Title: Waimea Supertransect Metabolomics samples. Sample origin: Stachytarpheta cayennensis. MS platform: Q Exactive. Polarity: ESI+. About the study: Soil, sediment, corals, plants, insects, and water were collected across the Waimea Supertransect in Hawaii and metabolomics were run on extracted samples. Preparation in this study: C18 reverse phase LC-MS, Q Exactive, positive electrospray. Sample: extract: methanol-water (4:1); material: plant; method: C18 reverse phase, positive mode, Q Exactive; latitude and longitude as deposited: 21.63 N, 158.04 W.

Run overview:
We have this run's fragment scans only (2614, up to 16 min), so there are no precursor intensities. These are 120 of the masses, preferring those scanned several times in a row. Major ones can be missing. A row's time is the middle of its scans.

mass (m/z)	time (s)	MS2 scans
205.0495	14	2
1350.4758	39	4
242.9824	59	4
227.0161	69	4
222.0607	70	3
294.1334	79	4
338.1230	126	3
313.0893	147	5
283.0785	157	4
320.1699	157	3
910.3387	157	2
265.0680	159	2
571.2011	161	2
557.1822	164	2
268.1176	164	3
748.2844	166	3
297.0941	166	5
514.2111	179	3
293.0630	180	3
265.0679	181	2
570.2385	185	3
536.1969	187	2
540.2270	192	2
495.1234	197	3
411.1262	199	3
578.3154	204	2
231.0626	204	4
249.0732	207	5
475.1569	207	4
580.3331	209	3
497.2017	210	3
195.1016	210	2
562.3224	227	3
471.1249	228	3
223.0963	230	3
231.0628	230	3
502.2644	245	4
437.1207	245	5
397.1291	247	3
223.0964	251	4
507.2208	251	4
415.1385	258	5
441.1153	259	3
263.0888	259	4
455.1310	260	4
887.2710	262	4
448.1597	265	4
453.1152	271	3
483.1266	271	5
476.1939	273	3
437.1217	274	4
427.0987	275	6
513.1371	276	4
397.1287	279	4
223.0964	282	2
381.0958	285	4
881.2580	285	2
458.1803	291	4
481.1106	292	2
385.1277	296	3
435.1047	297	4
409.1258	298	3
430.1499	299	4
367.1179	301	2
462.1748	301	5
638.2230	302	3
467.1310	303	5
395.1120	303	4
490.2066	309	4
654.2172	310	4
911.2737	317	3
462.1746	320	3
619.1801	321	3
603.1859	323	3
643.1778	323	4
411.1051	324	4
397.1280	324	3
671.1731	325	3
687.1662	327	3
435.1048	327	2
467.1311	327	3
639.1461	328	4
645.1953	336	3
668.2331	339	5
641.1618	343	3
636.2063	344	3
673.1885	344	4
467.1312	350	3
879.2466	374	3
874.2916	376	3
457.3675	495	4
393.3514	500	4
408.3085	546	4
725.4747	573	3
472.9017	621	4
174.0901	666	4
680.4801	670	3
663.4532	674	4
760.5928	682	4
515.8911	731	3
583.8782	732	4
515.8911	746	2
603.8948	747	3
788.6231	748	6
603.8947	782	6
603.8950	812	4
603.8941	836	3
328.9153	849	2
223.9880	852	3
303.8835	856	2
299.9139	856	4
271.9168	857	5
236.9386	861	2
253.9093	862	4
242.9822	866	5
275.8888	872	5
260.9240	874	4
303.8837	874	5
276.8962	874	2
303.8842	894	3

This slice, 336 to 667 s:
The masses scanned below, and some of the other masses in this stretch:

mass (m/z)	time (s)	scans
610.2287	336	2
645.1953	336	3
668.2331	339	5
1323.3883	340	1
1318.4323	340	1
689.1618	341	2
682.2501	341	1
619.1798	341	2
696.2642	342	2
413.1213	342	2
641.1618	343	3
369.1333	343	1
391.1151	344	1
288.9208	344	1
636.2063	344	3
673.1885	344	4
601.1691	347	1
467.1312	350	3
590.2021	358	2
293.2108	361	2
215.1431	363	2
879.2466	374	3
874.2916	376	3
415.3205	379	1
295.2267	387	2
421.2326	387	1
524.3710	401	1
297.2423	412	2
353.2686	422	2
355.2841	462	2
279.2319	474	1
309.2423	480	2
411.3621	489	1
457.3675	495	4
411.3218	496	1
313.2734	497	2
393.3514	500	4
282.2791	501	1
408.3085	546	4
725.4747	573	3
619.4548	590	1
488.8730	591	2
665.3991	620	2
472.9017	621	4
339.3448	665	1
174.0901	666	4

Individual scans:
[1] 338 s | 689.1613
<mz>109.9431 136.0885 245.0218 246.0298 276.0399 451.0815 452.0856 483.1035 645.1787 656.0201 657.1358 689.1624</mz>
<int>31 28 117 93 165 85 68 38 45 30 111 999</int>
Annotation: Precursor loses CH4O to 657.1358. Candidate ion formulas, none certain: C30H35NaO15P+ 0.08. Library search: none.

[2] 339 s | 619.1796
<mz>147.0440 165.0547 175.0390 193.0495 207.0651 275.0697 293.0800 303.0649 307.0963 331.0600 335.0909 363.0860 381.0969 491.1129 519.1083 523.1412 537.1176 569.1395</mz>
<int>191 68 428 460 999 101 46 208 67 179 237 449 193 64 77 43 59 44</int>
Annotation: Best ion formula, uncertain: C33H31O12+.
Annotated peaks: m/z 537.1176 C31H21O9+; m/z 523.1412 C31H23O8+; m/z 519.1083 C31H19O8+; m/z 491.1129 C30H19O7+; m/z 381.0969 C21H17O7+; m/z 363.0860 C21H15O6+; m/z 331.0600 C20H11O5+; m/z 307.0963 C19H15O4+; m/z 303.0649 C19H11O4+; m/z 207.0651 C11H11O4+; m/z 193.0495 C10H9O4+; m/z 175.0390 C10H7O3+; m/z 165.0547 C9H9O3+; m/z 147.0440 C9H7O2+

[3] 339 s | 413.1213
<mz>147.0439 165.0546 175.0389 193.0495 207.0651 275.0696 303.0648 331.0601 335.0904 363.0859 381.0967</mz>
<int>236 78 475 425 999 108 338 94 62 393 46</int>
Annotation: Best ion formula, uncertain: C22H21O8+.
Annotated peaks: m/z 381.0967 C21H17O7+ loss of CH4O; m/z 363.0859 C21H15O6+; m/z 331.0601 C20H11O5+; m/z 207.0651 C11H11O4+; m/z 193.0495 C10H9O4+; m/z 175.0389 C10H7O3+; m/z 165.0546 C9H9O3+; m/z 147.0439 C9H7O2+

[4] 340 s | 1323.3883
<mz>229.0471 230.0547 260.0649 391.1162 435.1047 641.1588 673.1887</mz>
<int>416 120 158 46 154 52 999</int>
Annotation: Best ion formula, uncertain: C68H68NaO26+. Much of the strong signal is not assigned to this ion.

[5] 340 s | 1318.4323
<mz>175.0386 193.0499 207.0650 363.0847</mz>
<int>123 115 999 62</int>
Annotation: Ion C68H72NO26+, likely [2M+NH4]+ of C34H34O13; structure open. Another ion of the same compound would help confirm this.
Annotated peaks: m/z 207.0650 C11H11O4+; m/z 193.0499 C10H9O4+; m/z 175.0386 C10H7O3+

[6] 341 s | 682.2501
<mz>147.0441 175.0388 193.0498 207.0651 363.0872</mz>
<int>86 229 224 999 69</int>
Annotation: Candidate ion formulas, none certain: C35H40NO13+ 0.20. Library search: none.

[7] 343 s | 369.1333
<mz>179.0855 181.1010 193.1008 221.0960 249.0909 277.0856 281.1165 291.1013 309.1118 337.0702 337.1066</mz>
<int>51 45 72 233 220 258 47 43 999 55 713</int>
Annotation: Ion C21H21O6+, likely [M+H]+ of C21H20O6; structure open.
Annotated peaks: m/z 309.1118 C19H17O4+ loss of C2H4O2; m/z 291.1013 C19H15O3+ loss of C2H6O3; m/z 277.0856 C18H13O3+ loss of C3H8O3; m/z 249.0909 C17H13O2+ loss of C4H8O4; m/z 221.0960 C16H13O+ loss of C5H8O5; m/z 193.1008 C15H13+ loss of C6H8O6; m/z 181.1010 C14H13+ loss of C7H8O6; m/z 179.0855 C14H11+ loss of C7H10O6

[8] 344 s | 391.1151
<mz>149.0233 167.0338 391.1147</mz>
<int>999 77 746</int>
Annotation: Comes out with scan 7, and together they fit one molecule, C21H20O6, as [M+H]+ there and [M+Na]+ here. The ion is then C21H20NaO6+.
Annotated peaks: m/z 391.1147 C21H20NaO6+ precursor; m/z 167.0338 C8H7O4+; m/z 149.0233 C8H5O3+

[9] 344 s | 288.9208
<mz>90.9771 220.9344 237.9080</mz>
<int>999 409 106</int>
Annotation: Reads as inorganic or metal-containing ion.

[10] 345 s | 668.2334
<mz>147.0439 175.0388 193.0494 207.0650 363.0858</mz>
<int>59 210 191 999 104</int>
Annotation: Appears at about the same time as scan 5, and the two masses fit one molecule, C34H34O13, as [2M+NH4]+ there and [M+NH4]+ here. So this ion is probably C34H38NO13+.
Annotated peaks: m/z 207.0650 C11H11O4+; m/z 193.0494 C10H9O4+; m/z 175.0388 C10H7O3+; m/z 147.0439 C9H7O2+

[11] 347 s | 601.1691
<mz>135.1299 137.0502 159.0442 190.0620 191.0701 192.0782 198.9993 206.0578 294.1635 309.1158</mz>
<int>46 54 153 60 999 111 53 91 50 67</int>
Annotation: Best ion formula, uncertain: C33H29O11+. Another ion of the same compound would help confirm this.
Annotated peaks: m/z 192.0782 C11H12O3+•; m/z 191.0701 C11H11O3+; m/z 159.0442 C10H7O2+

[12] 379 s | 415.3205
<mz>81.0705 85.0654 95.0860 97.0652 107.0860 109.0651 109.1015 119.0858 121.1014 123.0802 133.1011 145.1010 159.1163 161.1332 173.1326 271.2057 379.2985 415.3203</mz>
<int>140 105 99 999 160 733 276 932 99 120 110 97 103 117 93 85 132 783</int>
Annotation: [M+H]+ of C27H42O3; a weak lead is Delta4-dafachronate, CC(CCCC(C)C1CCC2C3CCC4=CC(=O)CCC4(C)C3CCC12C)C(=O)O or something close to it. Class: Steroids and steroid derivatives.
Annotated peaks: m/z 415.3203 C27H43O3+ precursor; m/z 271.2057 C19H27O+ loss of C8H16O2; m/z 173.1326 C13H17+; m/z 161.1332 C12H17+; m/z 159.1163 C12H15+; m/z 145.1010 C11H13+; m/z 133.1011 C10H13+; m/z 123.0802 C8H11O+; m/z 121.1014 C9H13+; m/z 119.0858 C9H11+; m/z 109.1015 C8H13+; m/z 109.0651 C7H9O+; m/z 107.0860 C8H11+; m/z 97.0652 C6H9O+; m/z 95.0860 C7H11+; m/z 85.0654 C5H9O+; m/z 81.0705 C6H9+
Ranked candidates for C27H42O3 [M+H]+: 0.35 Delta4-dafachronate, CC(CCCC(C)C1CCC2C3CCC4=CC(=O)CCC4(C)C3CCC12C)C(=O)O; 0.05 CC(C)CCCC(C(=O)O)C1CCC2C3CCC4=CC(=O)CCC4(C)C3CCC12C (in silico); 0.60 something else

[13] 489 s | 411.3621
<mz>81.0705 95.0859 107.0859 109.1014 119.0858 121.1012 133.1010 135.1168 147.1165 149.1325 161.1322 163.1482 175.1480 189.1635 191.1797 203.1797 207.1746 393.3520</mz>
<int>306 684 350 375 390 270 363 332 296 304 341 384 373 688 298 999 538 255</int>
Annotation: Ion C29H47O+, likely [M+H]+ of C29H46O; structure open.
Annotated peaks: m/z 393.3520 C29H45+ loss of H2O; m/z 207.1746 C14H23O+; m/z 203.1797 C15H23+; m/z 191.1797 C14H23+; m/z 189.1635 C14H21+; m/z 175.1480 C13H19+; m/z 163.1482 C12H19+; m/z 161.1322 C12H17+; m/z 149.1325 C11H17+; m/z 147.1165 C11H15+; m/z 135.1168 C10H15+; m/z 133.1010 C10H13+; m/z 121.1012 C9H13+; m/z 119.0858 C9H11+; m/z 109.1014 C8H13+; m/z 107.0859 C8H11+; m/z 95.0859 C7H11+; m/z 81.0705 C6H9+
Ranked candidates for C29H46O [M+H]+: 0.29 CC1(C)CCC2CCC3(C)C(=CCC4C5(C)CCC(=O)C(C)(C)C5CCC43C)C2C1; 0.03 CC1CCC2(C)CCC3(C)C(=CCC4C5(C)CCC(=O)C(C)C5CCC43C)C2C1C; 0.68 something else

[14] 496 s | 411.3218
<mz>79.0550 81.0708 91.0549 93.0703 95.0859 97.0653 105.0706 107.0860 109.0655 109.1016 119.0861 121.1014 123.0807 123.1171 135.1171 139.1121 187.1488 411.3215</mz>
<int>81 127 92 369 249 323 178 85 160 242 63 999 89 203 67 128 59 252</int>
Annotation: Best ion formula, uncertain: C23H43N2O4+.
Annotated peaks: m/z 411.3215 C23H43N2O4+ precursor; m/z 187.1488 C14H19+; m/z 139.1121 C9H15O+; m/z 135.1171 C10H15+; m/z 123.1171 C9H15+; m/z 123.0807 C8H11O+; m/z 121.1014 C9H13+; m/z 119.0861 C9H11+; m/z 109.1016 C8H13+; m/z 109.0655 C7H9O+; m/z 107.0860 C8H11+; m/z 105.0706 C8H9+; m/z 97.0653 C6H9O+; m/z 95.0859 C7H11+; m/z 93.0703 C7H9+; m/z 91.0549 C7H7+; m/z 81.0708 C6H9+; m/z 79.0550 C6H7+

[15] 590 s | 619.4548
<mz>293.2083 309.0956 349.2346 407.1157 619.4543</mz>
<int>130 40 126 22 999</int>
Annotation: Ion C35H64NaO7+, likely [M+Na]+ of C35H64O7; structure open.
Annotated peaks: m/z 619.4543 C35H64NaO7+ precursor; m/z 349.2346 C19H34NaO4+; m/z 309.0956 C13H18NaO7+
Ranked candidates for C35H64O7 [M+Na]+: 0.26 Annonacin, CCCCCCCCCCCCC(O)C1CCC(C(O)CCCCC(O)CCCCCC(O)CC2=CC(C)OC2=O)O1; 0.04 Goniothalamicin, CCCCCCCCCCCCCCC(O)C1CCC(C(O)CCC(O)CCCCCC(O)CC2=CC(C)OC2=O)O1; 0.04 CCCCCCCCCCCCC(O)C1CCC(C(O)CCCCC(O)CCCCCC2CC(CC(C)=O)C(=O)O2)O1; 0.66 something else

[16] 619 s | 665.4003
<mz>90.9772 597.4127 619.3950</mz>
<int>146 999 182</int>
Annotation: Candidate ion formulas, none certain: C35H57N2O10+ 0.74. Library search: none.

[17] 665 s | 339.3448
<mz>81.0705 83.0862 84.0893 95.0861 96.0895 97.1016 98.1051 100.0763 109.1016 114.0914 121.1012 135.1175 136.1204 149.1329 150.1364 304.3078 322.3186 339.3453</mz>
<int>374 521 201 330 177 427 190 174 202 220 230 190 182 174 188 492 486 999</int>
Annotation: A weak lead: FA 22:1 amide, C22H43NO, [M+H]+. The selected precursor is its M+1 isotope peak.

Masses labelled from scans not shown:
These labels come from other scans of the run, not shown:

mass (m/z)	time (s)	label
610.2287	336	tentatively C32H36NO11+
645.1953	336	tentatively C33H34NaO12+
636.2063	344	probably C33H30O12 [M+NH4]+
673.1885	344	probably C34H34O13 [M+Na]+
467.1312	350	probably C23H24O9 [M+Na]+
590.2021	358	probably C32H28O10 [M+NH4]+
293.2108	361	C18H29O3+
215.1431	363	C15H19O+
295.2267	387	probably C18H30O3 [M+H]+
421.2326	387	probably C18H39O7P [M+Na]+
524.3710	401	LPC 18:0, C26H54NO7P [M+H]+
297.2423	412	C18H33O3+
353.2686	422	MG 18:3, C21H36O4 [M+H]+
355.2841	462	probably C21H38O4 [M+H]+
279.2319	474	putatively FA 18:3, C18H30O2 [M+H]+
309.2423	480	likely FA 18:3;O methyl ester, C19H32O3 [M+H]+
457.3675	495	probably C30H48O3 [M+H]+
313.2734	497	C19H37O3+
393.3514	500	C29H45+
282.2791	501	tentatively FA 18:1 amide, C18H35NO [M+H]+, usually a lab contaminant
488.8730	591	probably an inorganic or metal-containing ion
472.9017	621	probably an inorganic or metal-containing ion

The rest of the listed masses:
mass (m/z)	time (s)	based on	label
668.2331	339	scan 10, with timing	probably [M+NH4]+ of the molecule that gives 673.1885 (C34H34O13)
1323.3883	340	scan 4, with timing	probably [2M+Na]+ of the molecule that gives 673.1885 (C34H34O13)
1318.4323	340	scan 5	probably C34H34O13 [2M+NH4]+
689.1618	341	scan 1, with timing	probably [M+K]+ of the molecule that gives 673.1885 (C34H34O13)
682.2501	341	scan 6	not assigned
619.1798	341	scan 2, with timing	probably [M+H]+ of the molecule that gives 636.2063 (C33H30O12)
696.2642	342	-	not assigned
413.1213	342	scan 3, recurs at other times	tentatively C22H21O8+ (perhaps background, or a peak's tail)
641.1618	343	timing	probably [M+Na]+ of the molecule that gives 636.2063 (C33H30O12)
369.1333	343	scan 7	probably C21H20O6 [M+H]+
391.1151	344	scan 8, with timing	probably [M+Na]+ of the molecule that gives 369.1333 (C21H20O6)
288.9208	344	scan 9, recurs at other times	probably an inorganic or metal-containing ion (perhaps background, or a peak's tail)
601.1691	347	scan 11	tentatively C33H29O11+
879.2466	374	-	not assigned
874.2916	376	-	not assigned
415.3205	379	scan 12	tentatively Delta4-dafachronate or an isomer, C27H42O3 [M+H]+
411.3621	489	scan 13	probably C29H46O [M+H]+
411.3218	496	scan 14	tentatively C23H43N2O4+
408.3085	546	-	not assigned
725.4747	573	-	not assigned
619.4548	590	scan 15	probably C35H64O7 [M+Na]+
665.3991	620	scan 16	not assigned
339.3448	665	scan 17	perhaps an isotope peak of C22H44NO+
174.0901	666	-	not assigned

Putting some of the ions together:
- At 343 s, 2 masses probably come from one molecule, C21H20O6: 369.1333 [M+H]+ and 391.1151 [M+Na]+.
- At 344 s, 3 masses probably come from one molecule, C33H30O12: 636.2063 [M+NH4]+, 619.1798 [M+H]+ and 641.1618 [M+Na]+.
- At 344 s, 4 masses probably come from one molecule, C34H34O13: 673.1885 [M+Na]+, 668.2331 [M+NH4]+, 689.1618 [M+K]+ and 1323.3883 [2M+Na]+.